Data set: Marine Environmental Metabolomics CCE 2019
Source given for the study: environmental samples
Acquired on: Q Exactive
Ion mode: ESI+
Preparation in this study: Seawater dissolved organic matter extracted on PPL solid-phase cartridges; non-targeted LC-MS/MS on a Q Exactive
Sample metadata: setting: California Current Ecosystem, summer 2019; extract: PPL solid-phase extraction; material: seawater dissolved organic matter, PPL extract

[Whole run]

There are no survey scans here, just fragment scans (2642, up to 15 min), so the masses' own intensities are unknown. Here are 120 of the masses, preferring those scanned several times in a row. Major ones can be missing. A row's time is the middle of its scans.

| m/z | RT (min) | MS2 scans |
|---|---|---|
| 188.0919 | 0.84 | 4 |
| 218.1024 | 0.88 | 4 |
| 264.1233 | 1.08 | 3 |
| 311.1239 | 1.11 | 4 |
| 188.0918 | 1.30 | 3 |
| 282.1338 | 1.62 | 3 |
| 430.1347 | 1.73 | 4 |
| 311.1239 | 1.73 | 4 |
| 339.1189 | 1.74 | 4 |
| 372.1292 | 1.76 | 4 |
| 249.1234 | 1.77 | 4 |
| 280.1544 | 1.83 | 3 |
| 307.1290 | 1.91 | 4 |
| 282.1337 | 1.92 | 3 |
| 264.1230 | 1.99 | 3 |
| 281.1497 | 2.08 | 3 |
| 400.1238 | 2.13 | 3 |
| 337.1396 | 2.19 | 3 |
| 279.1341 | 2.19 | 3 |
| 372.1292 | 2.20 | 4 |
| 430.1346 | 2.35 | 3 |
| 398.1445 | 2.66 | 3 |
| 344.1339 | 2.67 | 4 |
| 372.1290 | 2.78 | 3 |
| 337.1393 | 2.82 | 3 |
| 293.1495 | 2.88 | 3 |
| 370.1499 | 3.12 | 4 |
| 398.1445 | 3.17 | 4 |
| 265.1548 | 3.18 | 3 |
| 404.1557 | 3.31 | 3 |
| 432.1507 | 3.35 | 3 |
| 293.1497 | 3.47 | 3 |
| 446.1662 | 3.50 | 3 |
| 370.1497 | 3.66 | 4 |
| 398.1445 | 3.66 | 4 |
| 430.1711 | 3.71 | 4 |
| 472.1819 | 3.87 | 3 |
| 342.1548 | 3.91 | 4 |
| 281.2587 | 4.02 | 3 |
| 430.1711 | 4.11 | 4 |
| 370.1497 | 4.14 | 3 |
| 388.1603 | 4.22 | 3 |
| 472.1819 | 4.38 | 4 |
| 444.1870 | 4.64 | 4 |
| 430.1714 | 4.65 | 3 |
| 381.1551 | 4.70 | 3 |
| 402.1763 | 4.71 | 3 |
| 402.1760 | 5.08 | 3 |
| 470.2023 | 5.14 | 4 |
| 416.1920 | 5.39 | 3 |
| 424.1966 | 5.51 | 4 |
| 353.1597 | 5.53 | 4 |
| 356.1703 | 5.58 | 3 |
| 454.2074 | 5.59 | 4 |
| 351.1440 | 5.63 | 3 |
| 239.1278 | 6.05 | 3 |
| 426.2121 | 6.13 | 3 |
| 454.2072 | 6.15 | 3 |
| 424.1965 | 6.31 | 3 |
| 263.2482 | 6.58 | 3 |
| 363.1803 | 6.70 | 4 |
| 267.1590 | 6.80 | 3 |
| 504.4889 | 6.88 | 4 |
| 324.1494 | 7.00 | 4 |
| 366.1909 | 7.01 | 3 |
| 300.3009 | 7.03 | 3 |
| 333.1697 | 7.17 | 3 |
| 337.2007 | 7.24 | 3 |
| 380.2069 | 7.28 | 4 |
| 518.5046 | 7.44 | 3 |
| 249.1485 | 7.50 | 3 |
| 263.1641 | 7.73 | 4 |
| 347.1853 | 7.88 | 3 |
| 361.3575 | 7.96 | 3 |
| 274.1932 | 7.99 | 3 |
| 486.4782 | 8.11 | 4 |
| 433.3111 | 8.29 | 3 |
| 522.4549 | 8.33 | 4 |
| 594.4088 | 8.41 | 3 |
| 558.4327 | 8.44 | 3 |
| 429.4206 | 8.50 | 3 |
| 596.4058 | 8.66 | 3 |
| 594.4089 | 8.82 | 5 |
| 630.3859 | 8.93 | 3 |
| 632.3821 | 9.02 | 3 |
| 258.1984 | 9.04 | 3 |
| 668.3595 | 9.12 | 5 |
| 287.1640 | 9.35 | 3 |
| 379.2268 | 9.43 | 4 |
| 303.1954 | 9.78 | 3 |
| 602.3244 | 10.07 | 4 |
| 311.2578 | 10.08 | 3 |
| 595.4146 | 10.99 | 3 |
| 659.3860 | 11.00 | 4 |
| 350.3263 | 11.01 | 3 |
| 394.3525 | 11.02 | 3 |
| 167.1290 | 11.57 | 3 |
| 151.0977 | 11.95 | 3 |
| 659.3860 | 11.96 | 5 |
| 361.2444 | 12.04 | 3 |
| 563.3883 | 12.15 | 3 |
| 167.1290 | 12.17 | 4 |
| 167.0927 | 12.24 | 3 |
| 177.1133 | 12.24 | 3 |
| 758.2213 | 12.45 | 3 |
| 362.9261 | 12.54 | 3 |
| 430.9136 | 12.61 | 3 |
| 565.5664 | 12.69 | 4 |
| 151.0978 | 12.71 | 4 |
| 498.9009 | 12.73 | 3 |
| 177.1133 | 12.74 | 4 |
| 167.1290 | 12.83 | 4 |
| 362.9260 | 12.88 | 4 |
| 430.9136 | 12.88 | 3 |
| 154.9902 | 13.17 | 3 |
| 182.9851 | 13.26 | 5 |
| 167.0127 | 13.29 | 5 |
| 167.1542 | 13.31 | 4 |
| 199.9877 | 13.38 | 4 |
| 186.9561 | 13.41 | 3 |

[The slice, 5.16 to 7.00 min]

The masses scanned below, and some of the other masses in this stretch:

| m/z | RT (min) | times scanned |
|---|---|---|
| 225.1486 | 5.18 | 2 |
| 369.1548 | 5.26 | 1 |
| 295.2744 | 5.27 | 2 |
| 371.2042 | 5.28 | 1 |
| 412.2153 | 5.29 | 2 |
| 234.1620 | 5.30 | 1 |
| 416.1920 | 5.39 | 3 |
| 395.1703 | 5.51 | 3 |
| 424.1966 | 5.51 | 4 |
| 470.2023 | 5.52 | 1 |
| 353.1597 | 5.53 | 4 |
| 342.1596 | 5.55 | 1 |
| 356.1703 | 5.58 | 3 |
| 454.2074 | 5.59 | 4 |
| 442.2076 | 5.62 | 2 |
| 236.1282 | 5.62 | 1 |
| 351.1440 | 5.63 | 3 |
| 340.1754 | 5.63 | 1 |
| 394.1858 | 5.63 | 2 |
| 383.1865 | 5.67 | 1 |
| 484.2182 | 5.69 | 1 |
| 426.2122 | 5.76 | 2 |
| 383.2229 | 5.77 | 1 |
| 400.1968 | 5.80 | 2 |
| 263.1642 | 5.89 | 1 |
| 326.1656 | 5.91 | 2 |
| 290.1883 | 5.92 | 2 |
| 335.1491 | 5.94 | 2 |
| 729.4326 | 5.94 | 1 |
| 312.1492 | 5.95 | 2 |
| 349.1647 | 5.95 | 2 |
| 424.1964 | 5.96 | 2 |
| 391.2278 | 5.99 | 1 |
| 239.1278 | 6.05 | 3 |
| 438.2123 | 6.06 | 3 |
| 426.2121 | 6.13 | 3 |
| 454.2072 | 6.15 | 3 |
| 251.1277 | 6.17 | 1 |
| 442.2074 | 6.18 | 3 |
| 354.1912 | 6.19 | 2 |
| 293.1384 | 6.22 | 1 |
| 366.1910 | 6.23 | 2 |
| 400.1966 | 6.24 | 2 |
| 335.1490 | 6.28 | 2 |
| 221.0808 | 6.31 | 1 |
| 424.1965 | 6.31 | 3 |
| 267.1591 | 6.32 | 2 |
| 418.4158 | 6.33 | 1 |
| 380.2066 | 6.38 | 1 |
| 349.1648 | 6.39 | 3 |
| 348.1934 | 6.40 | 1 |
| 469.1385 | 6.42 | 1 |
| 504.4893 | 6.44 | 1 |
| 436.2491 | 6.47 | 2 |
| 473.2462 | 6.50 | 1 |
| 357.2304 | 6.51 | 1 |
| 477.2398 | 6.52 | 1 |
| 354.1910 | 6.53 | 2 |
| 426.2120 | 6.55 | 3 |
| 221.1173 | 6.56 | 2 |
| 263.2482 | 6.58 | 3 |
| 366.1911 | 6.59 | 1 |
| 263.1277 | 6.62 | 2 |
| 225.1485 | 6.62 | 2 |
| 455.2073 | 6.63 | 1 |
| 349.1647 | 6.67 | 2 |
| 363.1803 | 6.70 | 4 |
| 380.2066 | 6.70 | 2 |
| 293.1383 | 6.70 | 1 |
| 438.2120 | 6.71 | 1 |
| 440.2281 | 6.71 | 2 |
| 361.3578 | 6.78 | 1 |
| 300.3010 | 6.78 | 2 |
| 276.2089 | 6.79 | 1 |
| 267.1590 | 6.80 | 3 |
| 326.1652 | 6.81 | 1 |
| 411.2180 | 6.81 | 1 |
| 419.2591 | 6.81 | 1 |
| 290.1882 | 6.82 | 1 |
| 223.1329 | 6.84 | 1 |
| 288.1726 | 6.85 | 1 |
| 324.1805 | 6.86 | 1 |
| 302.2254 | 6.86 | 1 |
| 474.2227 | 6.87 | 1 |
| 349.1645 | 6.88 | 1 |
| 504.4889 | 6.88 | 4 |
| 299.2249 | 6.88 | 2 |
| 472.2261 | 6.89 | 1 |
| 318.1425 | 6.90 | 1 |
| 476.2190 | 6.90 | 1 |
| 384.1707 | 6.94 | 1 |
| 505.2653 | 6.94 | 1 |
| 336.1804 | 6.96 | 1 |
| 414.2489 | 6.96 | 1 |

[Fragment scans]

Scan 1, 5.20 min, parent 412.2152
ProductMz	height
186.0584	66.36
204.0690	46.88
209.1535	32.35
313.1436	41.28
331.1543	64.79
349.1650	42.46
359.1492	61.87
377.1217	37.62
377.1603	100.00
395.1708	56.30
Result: No annotation.

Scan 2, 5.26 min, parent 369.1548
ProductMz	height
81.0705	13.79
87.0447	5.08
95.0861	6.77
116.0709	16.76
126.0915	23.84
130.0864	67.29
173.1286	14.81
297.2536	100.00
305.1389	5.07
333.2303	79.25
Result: Ion formula probably C18H25O8+. This scan alone may not settle the call. Much of the strong signal is not assigned to this ion.

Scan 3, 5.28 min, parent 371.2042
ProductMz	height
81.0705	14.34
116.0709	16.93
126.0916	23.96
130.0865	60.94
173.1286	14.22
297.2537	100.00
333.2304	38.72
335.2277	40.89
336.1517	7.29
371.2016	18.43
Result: Neutral losses: HCl to 335.2277. By mass alone: 173.1286 C8H17N2O2+, 130.0865 C6H12NO2+, 126.0916 C7H12NO+, 116.0709 C5H10NO2+, 81.0705 C6H9+.

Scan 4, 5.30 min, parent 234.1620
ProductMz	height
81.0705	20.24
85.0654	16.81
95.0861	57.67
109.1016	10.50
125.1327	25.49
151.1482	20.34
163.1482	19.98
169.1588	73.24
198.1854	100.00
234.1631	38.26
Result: Neutral losses: HCl to 198.1854. By mass alone: 169.1588 C11H21O+, 163.1482 C12H19+, 151.1482 C11H19+, 125.1327 C9H17+, 109.1016 C8H13+, 95.0861 C7H11+, 85.0654 C5H9O+, 81.0705 C6H9+.

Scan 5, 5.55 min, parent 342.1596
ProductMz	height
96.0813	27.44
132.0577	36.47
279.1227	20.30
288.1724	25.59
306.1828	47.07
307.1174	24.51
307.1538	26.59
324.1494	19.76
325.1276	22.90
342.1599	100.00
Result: Neutral losses: H2O to 324.1494, HCl to 306.1828. By mass alone: 96.0813 C6H10N+.

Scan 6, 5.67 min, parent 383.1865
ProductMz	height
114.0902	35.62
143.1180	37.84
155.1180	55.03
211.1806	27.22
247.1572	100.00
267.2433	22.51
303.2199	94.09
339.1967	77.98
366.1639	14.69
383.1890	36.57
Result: Neutral losses: CO2 to 339.1967. By mass alone: 155.1180 C8H15N2O+, 143.1180 C7H15N2O+.

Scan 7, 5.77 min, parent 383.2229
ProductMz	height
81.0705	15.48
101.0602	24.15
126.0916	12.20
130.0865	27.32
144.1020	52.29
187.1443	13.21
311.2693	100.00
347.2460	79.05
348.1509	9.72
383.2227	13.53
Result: By mass alone: 144.1020 C7H14NO2+, 130.0865 C6H12NO2+, 126.0916 C7H12NO+, 101.0602 C5H9O2+, 81.0705 C6H9+.

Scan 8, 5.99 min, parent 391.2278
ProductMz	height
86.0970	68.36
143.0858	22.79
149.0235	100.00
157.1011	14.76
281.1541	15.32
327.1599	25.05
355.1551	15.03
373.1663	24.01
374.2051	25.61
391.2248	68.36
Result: By mass alone: 157.1011 C12H13+, 143.0858 C11H11+, 86.0970 C5H12N+. Often a marker: 86.0970 (leucine or isoleucine immonium); isomers are possible.

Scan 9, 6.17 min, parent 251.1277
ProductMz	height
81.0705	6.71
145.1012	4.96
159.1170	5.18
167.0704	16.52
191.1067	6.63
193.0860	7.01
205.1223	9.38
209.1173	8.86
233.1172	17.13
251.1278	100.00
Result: Neutral losses: H2O to 233.1172, C2H2O to 209.1173, CH2O2 to 205.1223, C2H4O2 to 191.1067. By mass alone: 159.1170 C12H15+, 145.1012 C11H13+, 81.0705 C6H9+.

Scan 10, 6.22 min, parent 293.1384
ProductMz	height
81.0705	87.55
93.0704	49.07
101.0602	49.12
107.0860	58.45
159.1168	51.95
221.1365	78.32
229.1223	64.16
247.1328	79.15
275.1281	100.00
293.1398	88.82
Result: Neutral losses: H2O to 275.1281, CH2O2 to 247.1328, CH2O2 + H2O to 229.1223. By mass alone: 159.1168 C12H15+, 107.0860 C8H11+, 101.0602 C5H9O2+, 93.0704 C7H9+, 81.0705 C6H9+.

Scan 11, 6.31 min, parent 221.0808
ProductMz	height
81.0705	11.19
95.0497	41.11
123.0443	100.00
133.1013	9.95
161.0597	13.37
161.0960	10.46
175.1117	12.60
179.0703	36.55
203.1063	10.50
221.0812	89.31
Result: The ion is C12H13O4+. Confidence 0.98.
Peak assignments: 81.0705 = C6H9+; 95.0497 = C6H7O+; 123.0443 = C7H7O2+ (loss of C5H6O2); 161.0597 = C10H9O2+ (loss of C2H4O2); 179.0703 = C10H11O3+ (loss of C2H2O); 221.0812 = C12H13O4+ (precursor)

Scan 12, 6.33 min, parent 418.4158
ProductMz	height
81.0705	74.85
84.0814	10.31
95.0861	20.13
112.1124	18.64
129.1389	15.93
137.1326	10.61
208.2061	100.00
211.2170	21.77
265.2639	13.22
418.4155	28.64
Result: Ion C27H52N3+, likely [M+H]+ of C27H51N3; structure open. Confidence 0.81.
Peak assignments: 81.0705 = C6H9+; 84.0814 = C5H10N+; 95.0861 = C7H11+; 112.1124 = C7H14N+; 129.1389 = C7H17N2+; 137.1326 = C10H17+; 208.2061 = C14H26N+; 211.2170 = C13H27N2+; 265.2639 = C17H33N2+; 418.4155 = C27H52N3+ (precursor)

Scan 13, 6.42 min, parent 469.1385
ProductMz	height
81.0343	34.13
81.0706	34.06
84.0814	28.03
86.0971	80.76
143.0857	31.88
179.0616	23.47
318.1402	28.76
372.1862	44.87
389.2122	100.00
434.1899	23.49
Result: By mass alone: 143.0857 C11H11+, 86.0971 C5H12N+, 84.0814 C5H10N+, 81.0706 C6H9+, 81.0343 C5H5O+. Often a marker: 86.0971 (leucine or isoleucine immonium), 84.0814 (lysine or pipecolate immonium); isomers are possible.

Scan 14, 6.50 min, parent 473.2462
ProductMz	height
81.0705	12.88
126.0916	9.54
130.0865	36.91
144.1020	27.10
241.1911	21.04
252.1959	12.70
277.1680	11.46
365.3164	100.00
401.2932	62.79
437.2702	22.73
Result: Neutral losses: HCl to 437.2702. By mass alone: 144.1020 C7H14NO2+, 130.0865 C6H12NO2+, 126.0916 C7H12NO+, 81.0705 C6H9+.

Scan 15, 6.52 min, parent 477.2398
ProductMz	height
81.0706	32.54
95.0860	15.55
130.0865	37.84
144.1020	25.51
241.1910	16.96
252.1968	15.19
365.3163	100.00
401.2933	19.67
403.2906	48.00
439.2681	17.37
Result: By mass alone: 144.1020 C7H14NO2+, 130.0865 C6H12NO2+, 95.0860 C7H11+, 81.0706 C6H9+.

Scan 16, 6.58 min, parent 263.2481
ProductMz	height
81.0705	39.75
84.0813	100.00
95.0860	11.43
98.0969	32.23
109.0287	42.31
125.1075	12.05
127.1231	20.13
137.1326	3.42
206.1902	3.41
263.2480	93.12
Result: The ion is C17H31N2+. Confidence 0.99.
Peak assignments: 81.0705 = C6H9+; 84.0813 = C5H10N+; 95.0860 = C7H11+; 98.0969 = C6H12N+; 125.1075 = C7H13N2+; 127.1231 = C7H15N2+; 263.2480 = C17H31N2+ (precursor)

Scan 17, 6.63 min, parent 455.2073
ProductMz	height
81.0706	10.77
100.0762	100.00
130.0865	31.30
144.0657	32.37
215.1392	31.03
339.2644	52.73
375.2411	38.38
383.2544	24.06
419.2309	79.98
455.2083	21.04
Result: Neutral losses: HCl to 419.2309, HPO3 to 375.2411. By mass alone: 144.0657 C6H10NO3+, 130.0865 C6H12NO2+, 100.0762 C5H10NO+, 81.0706 C6H9+.

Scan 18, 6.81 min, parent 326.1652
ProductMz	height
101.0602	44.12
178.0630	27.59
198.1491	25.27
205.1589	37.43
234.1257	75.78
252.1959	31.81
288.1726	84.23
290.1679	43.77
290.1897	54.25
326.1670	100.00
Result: Neutral losses: HCl to 290.1897. By mass alone: 101.0602 C5H9O2+.

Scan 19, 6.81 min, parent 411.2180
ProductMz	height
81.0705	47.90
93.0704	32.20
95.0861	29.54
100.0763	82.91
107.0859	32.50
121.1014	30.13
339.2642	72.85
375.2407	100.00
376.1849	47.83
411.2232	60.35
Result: By mass alone: 107.0859 C8H11+, 100.0763 C5H10NO+, 95.0861 C7H11+, 93.0704 C7H9+, 81.0705 C6H9+.

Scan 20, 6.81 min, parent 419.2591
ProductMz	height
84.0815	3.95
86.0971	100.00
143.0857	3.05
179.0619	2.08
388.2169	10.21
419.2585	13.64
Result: Neutral losses: CH5N to 388.2169. By mass alone: 86.0971 C5H12N+. Often a marker: 86.0971 (leucine or isoleucine immonium); isomers are possible.

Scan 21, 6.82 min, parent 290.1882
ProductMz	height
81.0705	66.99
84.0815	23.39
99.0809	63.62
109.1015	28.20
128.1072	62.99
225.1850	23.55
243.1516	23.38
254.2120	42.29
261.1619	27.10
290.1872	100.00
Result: Neutral losses: HCl to 254.2120. By mass alone: 128.1072 C7H14NO+, 109.1015 C8H13+, 99.0809 C6H11O+, 84.0815 C5H10N+, 81.0705 C6H9+. Often a marker: 84.0815 (lysine or pipecolate immonium); isomers are possible. Formula candidates: C14H29NO3P+, score 0.30.

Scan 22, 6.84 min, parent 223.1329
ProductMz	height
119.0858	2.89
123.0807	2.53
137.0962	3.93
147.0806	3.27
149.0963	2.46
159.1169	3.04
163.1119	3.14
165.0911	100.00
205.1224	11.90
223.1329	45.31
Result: Level 3: related to the [M+H]+ ion of Trolox, Cc1c(C)c2c(c(C)c1O)CCC(C)(C(=O)O)O2, with -CO (-27.9949 Da). 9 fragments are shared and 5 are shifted. Formula C13H18O3, [M+H]+. The scaffold is a hypothesis.
Peak assignments: 119.0858 = C9H11+; 137.0962 = C9H13O+ (loss of C4H6O2); 147.0806 = C10H11O+ (loss of C3H8O2); 149.0963 = C10H13O+ (loss of C3H6O2); 159.1169 = C12H15+ (loss of CH2O2 + H2O); 163.1119 = C11H15O+ (loss of C2H4O2); 165.0911 = C10H13O2+ (loss of C3H6O); 205.1224 = C13H17O2+ (loss of H2O); 223.1329 = C13H19O3+ (precursor)

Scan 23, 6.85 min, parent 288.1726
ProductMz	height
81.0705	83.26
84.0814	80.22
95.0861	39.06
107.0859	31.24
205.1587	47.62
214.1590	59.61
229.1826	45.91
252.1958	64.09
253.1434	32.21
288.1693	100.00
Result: Neutral losses: HCl to 252.1958. By mass alone: 107.0859 C8H11+, 95.0861 C7H11+, 84.0814 C5H10N+, 81.0705 C6H9+. Often a marker: 84.0814 (lysine or pipecolate immonium); isomers are possible.

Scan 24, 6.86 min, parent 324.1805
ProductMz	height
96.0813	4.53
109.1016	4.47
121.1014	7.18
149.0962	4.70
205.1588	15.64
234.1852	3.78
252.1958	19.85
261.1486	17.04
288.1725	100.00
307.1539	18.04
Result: Ion C17H26NO5+, likely [M+NH4]+ of C17H22O5; structure open. Much of the strong signal is not assigned to this ion.

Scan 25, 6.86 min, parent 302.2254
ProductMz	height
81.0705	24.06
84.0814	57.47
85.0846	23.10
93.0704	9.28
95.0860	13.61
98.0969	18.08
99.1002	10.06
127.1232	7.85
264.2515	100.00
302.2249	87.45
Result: By mass alone: 127.1232 C7H15N2+, 98.0969 C6H12N+, 95.0860 C7H11+, 93.0704 C7H9+, 84.0814 C5H10N+, 81.0705 C6H9+. Often a marker: 84.0814 (lysine or pipecolate immonium); isomers are possible.

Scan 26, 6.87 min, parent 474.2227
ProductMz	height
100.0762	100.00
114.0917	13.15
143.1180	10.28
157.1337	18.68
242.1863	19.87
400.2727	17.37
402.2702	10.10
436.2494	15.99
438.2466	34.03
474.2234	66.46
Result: Neutral losses: HCl to 438.2466. By mass alone: 157.1337 C8H17N2O+, 143.1180 C7H15N2O+, 114.0917 C6H12NO+, 100.0762 C5H10NO+.

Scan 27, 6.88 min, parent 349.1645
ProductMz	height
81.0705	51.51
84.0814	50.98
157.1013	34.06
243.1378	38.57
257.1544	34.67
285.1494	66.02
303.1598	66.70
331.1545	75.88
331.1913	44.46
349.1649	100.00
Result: Neutral losses: H2O to 331.1545, CH2O2 to 303.1598, CH2O2 + H2O to 285.1494. By mass alone: 157.1013 C12H13+, 84.0814 C5H10N+, 81.0705 C6H9+. Often a marker: 84.0814 (lysine or pipecolate immonium); isomers are possible.

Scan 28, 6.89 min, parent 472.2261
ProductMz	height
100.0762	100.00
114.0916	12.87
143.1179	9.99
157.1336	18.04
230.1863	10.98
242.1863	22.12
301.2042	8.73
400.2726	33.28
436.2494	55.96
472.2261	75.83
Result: By mass alone: 157.1336 C8H17N2O+, 143.1179 C7H15N2O+, 114.0916 C6H12NO+, 100.0762 C5H10NO+.

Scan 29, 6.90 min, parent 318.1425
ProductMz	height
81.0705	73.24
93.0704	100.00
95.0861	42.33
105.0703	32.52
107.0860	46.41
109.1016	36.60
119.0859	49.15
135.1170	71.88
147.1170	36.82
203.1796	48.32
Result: Ion C15H29BrNO+, likely [M+NH4]+ of C15H25BrO; structure open. Confidence 0.82.
Peak assignments: 81.0705 = C6H9+; 93.0704 = C7H9+; 95.0861 = C7H11+; 105.0703 = C8H9+; 107.0860 = C8H11+; 109.1016 = C8H13+; 119.0859 = C9H11+; 135.1170 = C10H15+; 147.1170 = C11H15+

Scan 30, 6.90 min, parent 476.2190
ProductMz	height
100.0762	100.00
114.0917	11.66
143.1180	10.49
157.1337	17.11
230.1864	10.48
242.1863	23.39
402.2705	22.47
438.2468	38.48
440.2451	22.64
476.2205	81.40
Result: By mass alone: 157.1337 C8H17N2O+, 143.1180 C7H15N2O+, 114.0917 C6H12NO+, 100.0762 C5H10NO+.

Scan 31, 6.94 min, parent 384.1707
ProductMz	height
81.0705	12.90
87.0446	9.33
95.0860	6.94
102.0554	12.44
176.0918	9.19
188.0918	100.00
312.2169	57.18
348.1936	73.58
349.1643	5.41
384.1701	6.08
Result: By mass alone: 102.0554 C4H8NO2+, 95.0860 C7H11+, 87.0446 C4H7O2+, 81.0705 C6H9+.

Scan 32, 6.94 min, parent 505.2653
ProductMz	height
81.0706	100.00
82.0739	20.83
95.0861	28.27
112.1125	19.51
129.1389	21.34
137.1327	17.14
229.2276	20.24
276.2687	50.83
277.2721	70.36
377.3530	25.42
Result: By mass alone: 137.1327 C10H17+, 129.1389 C7H17N2+, 112.1125 C7H14N+, 95.0861 C7H11+, 81.0706 C6H9+.

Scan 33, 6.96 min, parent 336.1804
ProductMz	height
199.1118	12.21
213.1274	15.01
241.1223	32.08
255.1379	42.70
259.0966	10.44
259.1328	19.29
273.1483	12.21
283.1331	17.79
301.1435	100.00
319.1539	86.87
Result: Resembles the [M+NH4]+ spectrum of Psilostachyin B (C=C1C(=O)OC2C1CCC(C)=C1CCC(=O)OC12C, m/z 280.1543); the precursor differs by +C3H4O. 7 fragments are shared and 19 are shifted. So [M+NH4]+ of C18H22O5. The link is tentative.
Peak assignments: 199.1118 = C14H15O+; 213.1274 = C15H17O+; 241.1223 = C16H17O2+; 255.1379 = C17H19O2+; 259.0966 = C15H15O4+; 259.1328 = C16H19O3+ (loss of C2H7NO2); 283.1331 = C18H19O3+ (loss of 2 H2O + NH3); 301.1435 = C18H21O4+ (loss of H2O + NH3); 319.1539 = C18H23O5+ (loss of NH3)

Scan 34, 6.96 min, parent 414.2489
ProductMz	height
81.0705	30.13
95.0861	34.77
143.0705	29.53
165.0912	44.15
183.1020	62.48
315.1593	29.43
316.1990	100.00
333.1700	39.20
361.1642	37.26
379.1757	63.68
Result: Ion C21H36NO7+, likely [M+NH4]+ of C21H32O7; structure open. Confidence 0.92.
Peak assignments: 81.0705 = C6H9+; 95.0861 = C7H11+; 143.0705 = C7H11O3+; 165.0912 = C10H13O2+; 183.1020 = C10H15O3+; 315.1593 = C19H23O4+; 333.1700 = C19H25O5+

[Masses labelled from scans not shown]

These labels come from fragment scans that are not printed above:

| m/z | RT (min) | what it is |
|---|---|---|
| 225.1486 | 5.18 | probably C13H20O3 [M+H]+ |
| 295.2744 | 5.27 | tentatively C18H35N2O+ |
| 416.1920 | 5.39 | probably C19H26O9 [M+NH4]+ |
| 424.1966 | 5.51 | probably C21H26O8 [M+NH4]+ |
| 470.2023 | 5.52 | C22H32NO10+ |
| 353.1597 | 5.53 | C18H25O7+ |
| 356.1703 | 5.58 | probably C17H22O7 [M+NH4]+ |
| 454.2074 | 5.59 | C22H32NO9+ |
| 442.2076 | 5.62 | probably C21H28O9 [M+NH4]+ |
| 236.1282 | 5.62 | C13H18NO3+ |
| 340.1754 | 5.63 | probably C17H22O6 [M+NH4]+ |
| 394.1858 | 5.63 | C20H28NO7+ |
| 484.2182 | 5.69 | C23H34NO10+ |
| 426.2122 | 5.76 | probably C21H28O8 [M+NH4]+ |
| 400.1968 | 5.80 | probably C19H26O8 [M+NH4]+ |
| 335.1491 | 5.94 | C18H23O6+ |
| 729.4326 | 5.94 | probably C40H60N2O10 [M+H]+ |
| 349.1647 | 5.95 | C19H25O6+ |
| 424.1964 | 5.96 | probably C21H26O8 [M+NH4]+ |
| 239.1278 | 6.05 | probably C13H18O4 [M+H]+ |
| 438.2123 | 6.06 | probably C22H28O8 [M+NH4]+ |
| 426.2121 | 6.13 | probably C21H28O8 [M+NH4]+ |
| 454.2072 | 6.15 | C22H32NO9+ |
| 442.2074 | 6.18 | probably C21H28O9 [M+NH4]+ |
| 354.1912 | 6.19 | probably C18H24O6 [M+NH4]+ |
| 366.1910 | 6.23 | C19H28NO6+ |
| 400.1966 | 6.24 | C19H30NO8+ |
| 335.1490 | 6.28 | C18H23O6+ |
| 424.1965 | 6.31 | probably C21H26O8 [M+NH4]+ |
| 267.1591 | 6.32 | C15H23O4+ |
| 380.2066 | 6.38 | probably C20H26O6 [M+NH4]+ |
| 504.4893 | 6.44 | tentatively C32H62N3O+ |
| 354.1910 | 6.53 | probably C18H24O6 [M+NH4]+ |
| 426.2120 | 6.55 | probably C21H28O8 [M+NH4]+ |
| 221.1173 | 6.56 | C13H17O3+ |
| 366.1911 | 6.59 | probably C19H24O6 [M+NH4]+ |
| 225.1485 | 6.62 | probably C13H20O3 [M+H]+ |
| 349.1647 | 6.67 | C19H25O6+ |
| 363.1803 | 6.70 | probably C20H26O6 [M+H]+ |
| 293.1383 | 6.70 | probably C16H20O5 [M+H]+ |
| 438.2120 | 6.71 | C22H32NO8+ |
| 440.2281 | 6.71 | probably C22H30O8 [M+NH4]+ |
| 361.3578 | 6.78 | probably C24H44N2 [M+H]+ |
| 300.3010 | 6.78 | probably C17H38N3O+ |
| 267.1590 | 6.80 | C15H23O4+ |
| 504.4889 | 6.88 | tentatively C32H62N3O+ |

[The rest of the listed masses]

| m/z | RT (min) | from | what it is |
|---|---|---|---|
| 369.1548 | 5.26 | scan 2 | tentatively C18H25O8+ (the spectrum may be mixed) |
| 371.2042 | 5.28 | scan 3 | not assigned |
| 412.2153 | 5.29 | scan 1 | not assigned |
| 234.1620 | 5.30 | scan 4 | not assigned |
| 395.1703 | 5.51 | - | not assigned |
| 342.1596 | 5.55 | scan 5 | not assigned |
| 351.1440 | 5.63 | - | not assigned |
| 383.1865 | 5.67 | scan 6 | not assigned |
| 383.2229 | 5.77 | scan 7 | not assigned |
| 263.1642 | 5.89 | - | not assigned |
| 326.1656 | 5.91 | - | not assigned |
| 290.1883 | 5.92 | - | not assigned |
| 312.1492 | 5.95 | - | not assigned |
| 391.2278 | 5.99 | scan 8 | not assigned |
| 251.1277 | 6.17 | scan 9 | not assigned |
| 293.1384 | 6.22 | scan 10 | not assigned |
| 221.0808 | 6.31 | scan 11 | C12H13O4+ |
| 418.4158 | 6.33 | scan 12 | probably C27H51N3 [M+H]+ |
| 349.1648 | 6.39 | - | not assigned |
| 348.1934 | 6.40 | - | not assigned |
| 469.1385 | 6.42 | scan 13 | not assigned |
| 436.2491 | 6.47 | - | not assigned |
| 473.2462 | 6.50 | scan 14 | not assigned |
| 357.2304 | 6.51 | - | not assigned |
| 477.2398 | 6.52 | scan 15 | not assigned |
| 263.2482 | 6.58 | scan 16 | C17H31N2+ |
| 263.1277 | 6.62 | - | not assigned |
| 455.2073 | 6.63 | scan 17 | not assigned |
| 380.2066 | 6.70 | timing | probably [M+NH4]+ of the molecule that gives 363.1803 (C20H26O6) |
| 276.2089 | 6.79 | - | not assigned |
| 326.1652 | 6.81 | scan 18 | not assigned |
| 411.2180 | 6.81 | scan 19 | not assigned |
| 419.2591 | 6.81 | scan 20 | not assigned |
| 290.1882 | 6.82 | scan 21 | not assigned |
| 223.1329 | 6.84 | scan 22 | probably C13H18O3 [M+H]+ |
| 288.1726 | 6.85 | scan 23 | not assigned |
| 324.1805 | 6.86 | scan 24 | probably C17H22O5 [M+NH4]+ (the spectrum may be mixed) |
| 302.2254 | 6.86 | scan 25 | not assigned |
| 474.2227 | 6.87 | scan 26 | not assigned |
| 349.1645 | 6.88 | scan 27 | not assigned |
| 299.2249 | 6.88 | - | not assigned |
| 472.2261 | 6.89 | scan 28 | not assigned |
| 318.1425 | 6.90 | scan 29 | probably C15H25BrO [M+NH4]+ |
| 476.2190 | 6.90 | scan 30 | not assigned |
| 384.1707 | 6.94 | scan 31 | not assigned |
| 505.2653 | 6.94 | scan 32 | not assigned |
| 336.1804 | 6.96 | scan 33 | probably C18H22O5 [M+NH4]+ |
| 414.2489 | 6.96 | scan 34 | probably C21H32O7 [M+NH4]+ |

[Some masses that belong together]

- At 6.70 min, 2 masses probably come from one molecule, C20H26O6: 363.1803 [M+H]+ and 380.2066 [M+NH4]+.